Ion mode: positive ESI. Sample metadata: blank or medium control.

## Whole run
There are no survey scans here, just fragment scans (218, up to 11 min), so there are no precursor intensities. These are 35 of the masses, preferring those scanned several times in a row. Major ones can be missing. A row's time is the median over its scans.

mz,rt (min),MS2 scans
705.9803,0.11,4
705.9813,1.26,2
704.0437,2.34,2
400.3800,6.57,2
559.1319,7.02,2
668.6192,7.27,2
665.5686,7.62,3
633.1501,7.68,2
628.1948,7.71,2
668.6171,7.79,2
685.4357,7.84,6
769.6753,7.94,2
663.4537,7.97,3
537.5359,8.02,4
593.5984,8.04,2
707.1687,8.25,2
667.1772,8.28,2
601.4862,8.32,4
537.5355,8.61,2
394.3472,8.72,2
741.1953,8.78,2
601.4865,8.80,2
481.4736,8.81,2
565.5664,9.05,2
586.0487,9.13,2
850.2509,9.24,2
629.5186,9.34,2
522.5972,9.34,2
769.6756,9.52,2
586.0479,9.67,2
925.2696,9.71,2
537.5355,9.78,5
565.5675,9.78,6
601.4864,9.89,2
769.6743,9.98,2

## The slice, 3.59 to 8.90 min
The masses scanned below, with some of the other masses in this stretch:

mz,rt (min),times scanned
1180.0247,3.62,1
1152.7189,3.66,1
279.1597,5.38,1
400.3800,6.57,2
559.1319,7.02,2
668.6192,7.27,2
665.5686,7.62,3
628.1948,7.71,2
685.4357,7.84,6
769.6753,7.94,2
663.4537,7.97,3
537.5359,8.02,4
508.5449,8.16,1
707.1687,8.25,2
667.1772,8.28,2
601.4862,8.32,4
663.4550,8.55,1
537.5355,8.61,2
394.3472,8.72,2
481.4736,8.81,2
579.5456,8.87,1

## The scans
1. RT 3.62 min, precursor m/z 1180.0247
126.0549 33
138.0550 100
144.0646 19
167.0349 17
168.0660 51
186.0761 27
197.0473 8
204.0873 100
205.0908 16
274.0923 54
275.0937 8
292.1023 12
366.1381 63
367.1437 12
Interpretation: Low-mass fragments fit 168.0660 C8H10NO3+, 138.0550 C7H8NO2+, 126.0549 C6H8NO2+.

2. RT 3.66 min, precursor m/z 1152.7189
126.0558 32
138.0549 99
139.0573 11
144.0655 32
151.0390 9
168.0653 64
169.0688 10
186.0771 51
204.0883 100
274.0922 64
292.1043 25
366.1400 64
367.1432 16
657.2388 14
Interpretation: Low-mass fragments fit 144.0655 C6H10NO3+, 138.0549 C7H8NO2+, 126.0558 C6H8NO2+.

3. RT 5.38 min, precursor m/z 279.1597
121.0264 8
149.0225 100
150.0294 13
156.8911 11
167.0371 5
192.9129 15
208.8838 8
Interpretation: Likely formula C16H22O4 ([M+H]+, ion C16H23O4+).

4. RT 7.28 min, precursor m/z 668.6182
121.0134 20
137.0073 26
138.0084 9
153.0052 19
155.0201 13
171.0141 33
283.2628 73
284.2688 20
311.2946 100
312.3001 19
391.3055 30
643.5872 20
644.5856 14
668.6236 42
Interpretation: Tentative composition C41H82NO5+.

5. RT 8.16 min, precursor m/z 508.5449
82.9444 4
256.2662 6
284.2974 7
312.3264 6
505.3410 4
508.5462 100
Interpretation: Tentative composition C34H70NO+.

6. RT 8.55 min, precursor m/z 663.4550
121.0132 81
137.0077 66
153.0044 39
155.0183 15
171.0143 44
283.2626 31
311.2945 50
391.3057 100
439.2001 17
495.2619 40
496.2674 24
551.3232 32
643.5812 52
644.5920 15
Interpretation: The ion is C42H64O4P+. This scan alone may not settle the call. Much of the strong signal is not assigned to this ion.

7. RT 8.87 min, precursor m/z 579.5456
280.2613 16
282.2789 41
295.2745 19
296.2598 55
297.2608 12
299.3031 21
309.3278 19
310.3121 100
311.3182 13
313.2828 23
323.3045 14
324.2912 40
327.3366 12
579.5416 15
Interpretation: Likely formula C36H70N2O3 ([M+H]+, ion C36H71N2O3+). Estimated probability 0.79.
Annotated peaks: m/z 282.2789 C18H36NO+ | m/z 295.2745 C18H35N2O+ | m/z 296.2598 C18H34NO2+ | m/z 309.3278 C20H41N2+ | m/z 310.3121 C20H40NO+ | m/z 324.2912 C20H38NO2+ | m/z 327.3366 C20H43N2O+ | m/z 579.5416 C36H71N2O3+ precursor
Candidates for C36H70N2O3 [M+H]+, with the chance of each: CCCCCCCCCCCCCCCC(=O)NCCN(C(C)=O)C(=O)CCCCCCCCCCCCCCC (in silico): 13% | CCCCCCCCCCCCCCCC(=O)N(CCNC(C)=O)C(=O)CCCCCCCCCCCCCCC (in silico): 3% | none of these: 84%

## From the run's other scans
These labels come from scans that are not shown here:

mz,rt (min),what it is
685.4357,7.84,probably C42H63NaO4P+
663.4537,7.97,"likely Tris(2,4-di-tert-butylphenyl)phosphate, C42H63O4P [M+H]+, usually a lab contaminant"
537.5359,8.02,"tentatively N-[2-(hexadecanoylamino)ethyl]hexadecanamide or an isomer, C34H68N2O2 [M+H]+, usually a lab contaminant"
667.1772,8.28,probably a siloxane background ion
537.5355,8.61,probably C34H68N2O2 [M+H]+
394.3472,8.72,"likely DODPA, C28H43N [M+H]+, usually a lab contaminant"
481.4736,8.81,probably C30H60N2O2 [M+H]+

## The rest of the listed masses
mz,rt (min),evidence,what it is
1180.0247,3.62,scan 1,no label
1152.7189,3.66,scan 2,no label
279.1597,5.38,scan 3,probably C16H22O4 [M+H]+
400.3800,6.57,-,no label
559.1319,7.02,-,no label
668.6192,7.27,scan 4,tentatively C41H82NO5+
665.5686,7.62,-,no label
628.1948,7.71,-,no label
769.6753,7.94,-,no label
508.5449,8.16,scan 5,tentatively C34H70NO+
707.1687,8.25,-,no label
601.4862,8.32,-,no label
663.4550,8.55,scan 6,probably C42H64O4P+ (the spectrum may be mixed)
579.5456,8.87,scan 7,probably C36H70N2O3 [M+H]+